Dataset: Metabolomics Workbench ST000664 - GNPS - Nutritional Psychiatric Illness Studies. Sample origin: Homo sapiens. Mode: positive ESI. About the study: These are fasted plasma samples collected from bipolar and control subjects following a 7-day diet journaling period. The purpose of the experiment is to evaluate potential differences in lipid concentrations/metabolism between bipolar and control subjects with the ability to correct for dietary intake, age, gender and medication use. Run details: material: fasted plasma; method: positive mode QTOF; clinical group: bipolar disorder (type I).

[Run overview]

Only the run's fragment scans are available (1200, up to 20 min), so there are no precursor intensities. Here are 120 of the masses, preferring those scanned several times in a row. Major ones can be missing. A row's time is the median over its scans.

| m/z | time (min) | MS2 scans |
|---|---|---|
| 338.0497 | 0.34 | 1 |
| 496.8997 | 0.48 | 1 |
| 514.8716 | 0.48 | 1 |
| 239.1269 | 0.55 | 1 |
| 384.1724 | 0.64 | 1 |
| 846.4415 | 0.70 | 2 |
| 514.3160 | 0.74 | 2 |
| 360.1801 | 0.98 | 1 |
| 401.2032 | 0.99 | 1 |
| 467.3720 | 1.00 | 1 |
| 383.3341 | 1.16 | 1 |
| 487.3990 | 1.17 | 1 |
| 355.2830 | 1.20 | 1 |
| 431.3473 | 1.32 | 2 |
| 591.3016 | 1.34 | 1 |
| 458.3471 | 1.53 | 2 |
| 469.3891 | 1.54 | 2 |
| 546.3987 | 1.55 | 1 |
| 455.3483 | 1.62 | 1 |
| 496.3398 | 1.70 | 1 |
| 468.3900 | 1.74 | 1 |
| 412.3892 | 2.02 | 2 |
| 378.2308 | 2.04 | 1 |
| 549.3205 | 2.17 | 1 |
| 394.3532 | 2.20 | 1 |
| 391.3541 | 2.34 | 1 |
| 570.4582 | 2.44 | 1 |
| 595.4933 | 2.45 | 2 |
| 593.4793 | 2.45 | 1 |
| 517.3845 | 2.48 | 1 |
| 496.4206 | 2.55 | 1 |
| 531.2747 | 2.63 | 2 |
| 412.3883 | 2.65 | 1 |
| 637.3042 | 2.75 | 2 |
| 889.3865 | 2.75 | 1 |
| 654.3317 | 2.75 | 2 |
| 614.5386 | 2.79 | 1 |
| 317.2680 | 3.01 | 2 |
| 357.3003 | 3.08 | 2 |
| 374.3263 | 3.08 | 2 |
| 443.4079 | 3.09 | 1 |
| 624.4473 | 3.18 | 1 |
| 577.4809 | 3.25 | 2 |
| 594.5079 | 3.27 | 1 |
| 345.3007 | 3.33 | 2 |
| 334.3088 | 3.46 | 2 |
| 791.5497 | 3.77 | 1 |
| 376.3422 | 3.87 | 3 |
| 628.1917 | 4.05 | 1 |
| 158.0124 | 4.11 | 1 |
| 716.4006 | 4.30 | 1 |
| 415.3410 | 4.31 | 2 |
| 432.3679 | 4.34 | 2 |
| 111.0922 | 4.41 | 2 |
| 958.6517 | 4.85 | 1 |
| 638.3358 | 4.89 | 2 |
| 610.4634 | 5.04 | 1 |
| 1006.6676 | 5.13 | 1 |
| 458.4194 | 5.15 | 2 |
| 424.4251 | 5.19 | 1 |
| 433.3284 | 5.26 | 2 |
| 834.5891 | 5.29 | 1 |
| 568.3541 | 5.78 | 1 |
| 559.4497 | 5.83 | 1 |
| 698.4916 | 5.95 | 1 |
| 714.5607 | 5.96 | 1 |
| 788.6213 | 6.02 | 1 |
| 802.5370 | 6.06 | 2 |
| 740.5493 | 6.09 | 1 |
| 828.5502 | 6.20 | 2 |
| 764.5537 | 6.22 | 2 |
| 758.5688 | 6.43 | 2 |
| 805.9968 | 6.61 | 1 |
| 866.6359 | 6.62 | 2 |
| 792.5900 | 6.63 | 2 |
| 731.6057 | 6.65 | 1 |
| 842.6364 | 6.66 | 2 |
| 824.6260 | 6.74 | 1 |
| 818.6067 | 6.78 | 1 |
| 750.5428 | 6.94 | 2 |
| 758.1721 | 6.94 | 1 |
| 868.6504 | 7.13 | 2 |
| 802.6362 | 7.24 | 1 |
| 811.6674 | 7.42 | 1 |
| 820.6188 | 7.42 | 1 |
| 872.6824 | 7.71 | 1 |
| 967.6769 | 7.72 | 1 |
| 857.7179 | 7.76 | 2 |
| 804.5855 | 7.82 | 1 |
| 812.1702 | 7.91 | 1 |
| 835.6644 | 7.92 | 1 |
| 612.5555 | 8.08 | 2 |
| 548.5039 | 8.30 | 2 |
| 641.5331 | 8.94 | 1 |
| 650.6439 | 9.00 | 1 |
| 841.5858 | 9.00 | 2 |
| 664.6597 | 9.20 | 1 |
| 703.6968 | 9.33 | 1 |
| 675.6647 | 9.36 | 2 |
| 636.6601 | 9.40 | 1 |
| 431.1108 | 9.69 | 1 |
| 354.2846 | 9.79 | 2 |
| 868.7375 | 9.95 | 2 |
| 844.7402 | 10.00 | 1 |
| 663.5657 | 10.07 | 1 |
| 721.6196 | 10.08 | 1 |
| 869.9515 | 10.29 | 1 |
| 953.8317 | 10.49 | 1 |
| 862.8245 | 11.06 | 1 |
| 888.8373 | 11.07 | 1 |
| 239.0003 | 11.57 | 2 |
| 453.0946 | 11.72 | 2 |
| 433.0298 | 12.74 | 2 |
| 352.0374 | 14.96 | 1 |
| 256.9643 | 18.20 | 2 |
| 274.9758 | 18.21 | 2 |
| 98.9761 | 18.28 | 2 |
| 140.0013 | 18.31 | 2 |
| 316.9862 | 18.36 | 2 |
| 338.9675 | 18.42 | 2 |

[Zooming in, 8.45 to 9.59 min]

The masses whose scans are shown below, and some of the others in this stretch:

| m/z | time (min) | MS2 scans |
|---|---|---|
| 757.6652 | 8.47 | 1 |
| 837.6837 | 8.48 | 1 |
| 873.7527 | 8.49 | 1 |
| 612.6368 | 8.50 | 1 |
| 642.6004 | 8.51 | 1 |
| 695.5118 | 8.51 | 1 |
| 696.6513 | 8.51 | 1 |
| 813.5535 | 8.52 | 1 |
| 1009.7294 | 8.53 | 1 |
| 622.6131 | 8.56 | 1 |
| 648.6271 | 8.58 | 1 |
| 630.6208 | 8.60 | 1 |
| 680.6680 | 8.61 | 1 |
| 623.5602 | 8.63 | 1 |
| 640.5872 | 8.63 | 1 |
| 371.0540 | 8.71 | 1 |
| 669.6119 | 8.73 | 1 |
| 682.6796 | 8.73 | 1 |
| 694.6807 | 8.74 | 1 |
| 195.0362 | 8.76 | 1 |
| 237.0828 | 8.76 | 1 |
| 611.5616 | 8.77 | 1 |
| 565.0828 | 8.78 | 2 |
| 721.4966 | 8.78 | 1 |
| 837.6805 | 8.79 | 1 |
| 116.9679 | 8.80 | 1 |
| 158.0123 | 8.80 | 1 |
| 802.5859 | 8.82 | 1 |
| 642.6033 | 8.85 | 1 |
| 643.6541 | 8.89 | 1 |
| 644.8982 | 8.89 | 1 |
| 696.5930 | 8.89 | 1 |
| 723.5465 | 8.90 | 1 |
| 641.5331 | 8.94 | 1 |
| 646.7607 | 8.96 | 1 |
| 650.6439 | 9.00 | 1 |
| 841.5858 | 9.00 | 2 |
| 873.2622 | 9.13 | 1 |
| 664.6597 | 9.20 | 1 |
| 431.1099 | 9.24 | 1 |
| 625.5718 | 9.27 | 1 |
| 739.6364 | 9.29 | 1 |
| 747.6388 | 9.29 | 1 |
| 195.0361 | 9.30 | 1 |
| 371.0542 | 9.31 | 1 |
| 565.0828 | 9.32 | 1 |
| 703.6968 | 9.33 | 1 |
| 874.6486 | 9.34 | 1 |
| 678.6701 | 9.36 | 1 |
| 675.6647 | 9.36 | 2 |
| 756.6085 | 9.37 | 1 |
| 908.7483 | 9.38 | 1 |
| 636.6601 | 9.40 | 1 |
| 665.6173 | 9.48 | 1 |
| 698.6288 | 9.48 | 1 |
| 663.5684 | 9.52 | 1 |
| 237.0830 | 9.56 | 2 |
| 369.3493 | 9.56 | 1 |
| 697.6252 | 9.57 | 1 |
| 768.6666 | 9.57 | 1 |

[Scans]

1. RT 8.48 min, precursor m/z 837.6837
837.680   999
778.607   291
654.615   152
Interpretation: Probably SM 42:1;O2, C47H95N2O6P, as [M+Na]+. Confidence 0.86.
Annotated peaks: 778.607 C44H86NNaO6P+ (loss of C3H9N) | 837.680 precursor

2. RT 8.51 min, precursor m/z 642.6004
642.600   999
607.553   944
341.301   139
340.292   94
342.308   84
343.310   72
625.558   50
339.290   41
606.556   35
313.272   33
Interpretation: Ion formula C39H80NO5+; adduct and structure open.

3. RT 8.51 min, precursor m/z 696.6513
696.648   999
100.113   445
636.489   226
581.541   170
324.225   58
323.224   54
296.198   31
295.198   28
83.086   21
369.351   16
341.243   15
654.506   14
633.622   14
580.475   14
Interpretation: Tentative composition C43H86NO5+. Confidence 0.64.
Ranked candidates for C43H85NO5 [M+H]+: CC(C)CCC(COC(=O)CCCCCCCC(CCCCCCCC(=O)OCC(CCC(C)C)C(C)C)OCCCCN(C)C)C(C)C 0.12 | CCCCCCCCCCCCCCCCCC(=O)OCC(COCCN(CC)CC)OC(=O)CCCCCCCCCCCCCCC (in silico) 0.04 | something else 0.84
Annotated peaks: 83.086 C6H11+ | 100.113 C6H14N+ | 323.224 C19H31O4+ | 696.648 precursor

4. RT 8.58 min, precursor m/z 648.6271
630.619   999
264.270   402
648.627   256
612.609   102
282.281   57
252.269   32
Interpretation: Cer 18:1;O2/24:1, C42H81NO3, [M+H]+; ceramide by its class-specific fragments.
Annotated peaks: 264.270 C18H34N+ | 282.281 C18H36NO+ | 612.609 C42H78NO+ (loss of 2 H2O) | 630.619 C42H80NO2+ (loss of H2O) | 648.627 precursor

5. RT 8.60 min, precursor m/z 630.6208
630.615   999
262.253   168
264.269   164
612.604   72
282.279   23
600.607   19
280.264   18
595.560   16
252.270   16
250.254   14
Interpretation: Comes out with scan 4, and together they fit one molecule, C42H81NO3, as [M+H]+ there and [M+H-H2O]+ here. That would make the ion C42H80NO2+.
Annotated peaks: 250.254 C17H32N+ | 252.270 C17H34N+ | 262.253 C18H32N+ | 264.269 C18H34N+ | 280.264 C18H34NO+ | 282.279 C18H36NO+ | 600.607 C41H78NO+ (loss of CH2O) | 612.604 C42H78NO+ (loss of H2O) | 630.615 precursor

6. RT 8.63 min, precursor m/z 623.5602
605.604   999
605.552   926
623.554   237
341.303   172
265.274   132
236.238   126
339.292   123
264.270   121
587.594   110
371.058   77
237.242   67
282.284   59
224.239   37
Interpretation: Ion formula C39H75O5+; adduct and structure open.

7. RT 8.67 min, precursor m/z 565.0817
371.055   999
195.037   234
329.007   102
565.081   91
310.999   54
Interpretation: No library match. Ranked ion formulas (unconfirmed): C27H22N2O8PS+ 0.10.

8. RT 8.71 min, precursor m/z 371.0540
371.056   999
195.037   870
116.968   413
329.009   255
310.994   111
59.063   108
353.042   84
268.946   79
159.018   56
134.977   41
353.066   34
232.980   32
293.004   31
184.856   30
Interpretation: Likely metal adduct ion. Confidence 0.78.

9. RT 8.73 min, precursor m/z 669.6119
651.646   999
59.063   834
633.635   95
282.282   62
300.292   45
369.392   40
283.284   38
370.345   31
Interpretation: Tentative composition C40H81N2O5+. Another ion of the same compound would help confirm this.

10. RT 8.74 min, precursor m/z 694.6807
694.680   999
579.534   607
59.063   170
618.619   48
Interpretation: Likely inorganic or metal-containing ion. Confidence 0.80.

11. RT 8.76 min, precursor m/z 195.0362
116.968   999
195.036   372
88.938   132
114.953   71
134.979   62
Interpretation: Likely inorganic or metal-containing ion. Confidence 0.80.

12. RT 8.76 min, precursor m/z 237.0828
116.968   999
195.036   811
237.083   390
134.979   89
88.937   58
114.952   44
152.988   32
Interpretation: Likely inorganic or metal-containing ion. Confidence 0.93.

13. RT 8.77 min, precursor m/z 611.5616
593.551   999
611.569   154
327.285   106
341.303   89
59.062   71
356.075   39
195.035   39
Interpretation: Tentative composition C38H75O5+.
Annotated peaks: 341.303 C21H41O3+ | 593.551 C38H73O4+ (loss of H2O) | 611.569 precursor

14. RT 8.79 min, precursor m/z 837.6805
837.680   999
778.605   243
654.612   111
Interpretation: Probably SM 42:1;O2, C47H95N2O6P, as [M+Na]+. Confidence 0.86.
Annotated peaks: 778.605 C44H86NNaO6P+ (loss of C3H9N) | 837.680 precursor

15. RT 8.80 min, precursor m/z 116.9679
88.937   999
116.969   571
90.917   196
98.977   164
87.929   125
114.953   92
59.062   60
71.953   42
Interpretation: Likely inorganic or metal-containing ion. Confidence 0.80.

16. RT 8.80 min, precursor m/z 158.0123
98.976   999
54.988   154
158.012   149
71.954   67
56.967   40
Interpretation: Likely inorganic or metal-containing ion. Confidence 0.80.

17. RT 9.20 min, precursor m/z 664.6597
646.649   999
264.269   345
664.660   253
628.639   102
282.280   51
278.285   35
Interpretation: [M+H]+ of Cer 18:1;O2/25:0, C43H85NO3 (rule-based lipid annotation). Double-bond positions are not determined.
Annotated peaks: 264.269 C18H34N+ | 282.280 C18H36NO+ | 628.639 C43H82NO+ (loss of 2 H2O) | 646.649 C43H84NO2+ (loss of H2O) | 664.660 precursor

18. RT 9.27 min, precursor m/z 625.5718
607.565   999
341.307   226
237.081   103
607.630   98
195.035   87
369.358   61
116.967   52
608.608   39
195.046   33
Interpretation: Tentative composition C39H77O5+.
Annotated peaks: 341.307 C21H41O3+ | 607.565 C39H75O4+ (loss of H2O)

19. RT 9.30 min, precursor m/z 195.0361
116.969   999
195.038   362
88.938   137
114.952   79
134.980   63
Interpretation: Likely inorganic or metal-containing ion. Confidence 0.80.

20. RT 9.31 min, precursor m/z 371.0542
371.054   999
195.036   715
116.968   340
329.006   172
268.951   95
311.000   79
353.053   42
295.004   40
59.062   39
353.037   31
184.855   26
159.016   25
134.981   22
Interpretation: Likely metal adduct ion. Confidence 0.78.

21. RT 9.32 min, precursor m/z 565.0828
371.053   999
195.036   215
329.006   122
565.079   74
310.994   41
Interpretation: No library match. Ranked ion formulas (unconfirmed): C16H27N2O16P2+ 0.20.

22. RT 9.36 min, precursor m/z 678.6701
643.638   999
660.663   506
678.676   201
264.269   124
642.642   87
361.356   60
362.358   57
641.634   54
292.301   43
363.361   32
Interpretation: A weak lead: Cer 44:1;O2, C44H87NO3, [M+H]+. Confidence 0.65.
Annotated peaks: 264.269 C18H34N+ | 292.301 C20H38N+ | 643.638 C44H83O2+ (loss of H2O + NH3) | 660.663 C44H86NO2+ (loss of H2O) | 678.676 precursor

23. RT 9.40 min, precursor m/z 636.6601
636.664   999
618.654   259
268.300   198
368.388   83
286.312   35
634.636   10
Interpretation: Tentatively N-[(2S,3R)-3-hydroxyoctadecan-2-yl]tetracosanamide, CCCCCCCCCCCCCCCCCCCCCCCC(=O)NC(C)C(O)CCCCCCCCCCCCCCC or a related isomer (C42H85NO2, [M+H]+). Confidence 0.53.
Annotated peaks: 268.300 C18H38N+ | 286.312 C18H40NO+ | 368.388 C24H50NO+ | 618.654 C42H84NO+ (loss of H2O) | 636.664 precursor

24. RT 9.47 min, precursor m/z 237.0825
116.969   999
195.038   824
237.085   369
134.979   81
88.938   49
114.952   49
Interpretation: Likely inorganic or metal-containing ion. Confidence 0.93.

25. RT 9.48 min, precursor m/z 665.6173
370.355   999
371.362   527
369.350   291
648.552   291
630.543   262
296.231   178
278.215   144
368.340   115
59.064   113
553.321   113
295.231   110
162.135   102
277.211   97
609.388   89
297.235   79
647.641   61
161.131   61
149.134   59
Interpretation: Tentative composition C44H82NaO2+. Another ion of the same compound would help confirm this.

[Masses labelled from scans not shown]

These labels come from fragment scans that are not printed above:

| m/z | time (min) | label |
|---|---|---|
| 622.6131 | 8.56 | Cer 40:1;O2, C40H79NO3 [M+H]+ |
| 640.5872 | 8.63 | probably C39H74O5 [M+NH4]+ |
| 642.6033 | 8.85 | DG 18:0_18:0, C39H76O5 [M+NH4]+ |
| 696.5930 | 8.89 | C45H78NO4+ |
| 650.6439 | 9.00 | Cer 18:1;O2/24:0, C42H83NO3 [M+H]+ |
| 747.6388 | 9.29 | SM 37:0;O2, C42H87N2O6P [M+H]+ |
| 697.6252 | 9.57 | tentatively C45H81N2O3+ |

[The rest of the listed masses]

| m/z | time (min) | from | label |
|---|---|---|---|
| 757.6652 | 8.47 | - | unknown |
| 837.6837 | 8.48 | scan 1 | likely SM 42:1;O2, C47H95N2O6P [M+Na]+ |
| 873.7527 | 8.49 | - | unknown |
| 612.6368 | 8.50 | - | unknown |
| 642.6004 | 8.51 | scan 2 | probably C39H80NO5+ |
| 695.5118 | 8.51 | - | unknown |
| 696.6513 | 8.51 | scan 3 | tentatively C43H86NO5+ |
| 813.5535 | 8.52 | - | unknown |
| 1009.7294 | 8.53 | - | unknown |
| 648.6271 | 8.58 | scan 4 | Cer 18:1;O2/24:1, C42H81NO3 [M+H]+ |
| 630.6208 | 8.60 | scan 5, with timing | probably [M+H-H2O]+ of the molecule that gives 648.6271 (Cer 18:1;O2/24:1) |
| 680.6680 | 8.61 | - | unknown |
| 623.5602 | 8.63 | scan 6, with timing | probably [M+H]+ of the molecule that gives 640.5872 (C39H74O5) |
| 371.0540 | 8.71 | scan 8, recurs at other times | probably a metal adduct ion (perhaps background, or a peak's tail) |
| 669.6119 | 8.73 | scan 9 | tentatively C40H81N2O5+ |
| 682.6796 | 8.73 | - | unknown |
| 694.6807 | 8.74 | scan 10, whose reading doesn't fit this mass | unknown |
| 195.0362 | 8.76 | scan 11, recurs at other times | probably an inorganic or metal-containing ion (perhaps background, or a peak's tail) |
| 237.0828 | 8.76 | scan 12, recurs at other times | probably an inorganic or metal-containing ion (perhaps background, or a peak's tail) |
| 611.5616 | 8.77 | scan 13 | tentatively C38H75O5+ |
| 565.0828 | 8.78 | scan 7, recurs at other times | unknown (perhaps background, or a peak's tail) |
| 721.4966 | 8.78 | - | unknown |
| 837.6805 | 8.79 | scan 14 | likely SM 42:1;O2, C47H95N2O6P [M+Na]+ |
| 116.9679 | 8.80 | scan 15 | probably an inorganic or metal-containing ion |
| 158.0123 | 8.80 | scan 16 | probably an inorganic or metal-containing ion |
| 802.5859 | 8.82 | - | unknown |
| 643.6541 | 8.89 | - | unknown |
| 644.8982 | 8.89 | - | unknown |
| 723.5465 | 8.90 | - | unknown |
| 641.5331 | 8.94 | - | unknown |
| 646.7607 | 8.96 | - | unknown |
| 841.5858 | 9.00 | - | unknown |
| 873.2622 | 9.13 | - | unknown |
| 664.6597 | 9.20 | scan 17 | Cer 18:1;O2/25:0, C43H85NO3 [M+H]+ |
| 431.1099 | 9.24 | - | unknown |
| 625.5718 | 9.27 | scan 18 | tentatively C39H77O5+ |
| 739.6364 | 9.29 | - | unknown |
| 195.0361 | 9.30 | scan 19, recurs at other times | probably an inorganic or metal-containing ion (perhaps background, or a peak's tail) |
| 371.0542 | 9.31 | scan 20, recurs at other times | probably a metal adduct ion (perhaps background, or a peak's tail) |
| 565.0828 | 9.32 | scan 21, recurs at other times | unknown (perhaps background, or a peak's tail) |
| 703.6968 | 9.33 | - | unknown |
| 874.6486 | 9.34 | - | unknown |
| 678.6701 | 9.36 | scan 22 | tentatively Cer 44:1;O2, C44H87NO3 [M+H]+ |
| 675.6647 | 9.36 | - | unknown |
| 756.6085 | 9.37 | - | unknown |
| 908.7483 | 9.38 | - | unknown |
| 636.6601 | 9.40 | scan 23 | tentatively N-[(2S,3R)-3-hydroxyoctadecan-2-yl]tetracosanamide or an isomer, C42H85NO2 [M+H]+ |
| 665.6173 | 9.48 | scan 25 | tentatively C44H82NaO2+ |
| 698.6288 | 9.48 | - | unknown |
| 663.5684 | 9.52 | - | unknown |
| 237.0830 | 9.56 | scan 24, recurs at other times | probably an inorganic or metal-containing ion (perhaps background, or a peak's tail) |
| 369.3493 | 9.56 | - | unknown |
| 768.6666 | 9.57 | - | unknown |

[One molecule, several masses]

- At 8.58 min, 2 masses probably come from one molecule, Cer 18:1;O2/24:1 (C42H81NO3): 648.6271 [M+H]+ and 630.6208 [M+H-H2O]+.
- At 8.63 min, 2 masses probably come from one molecule, C39H74O5: 640.5872 [M+NH4]+ and 623.5602 [M+H]+.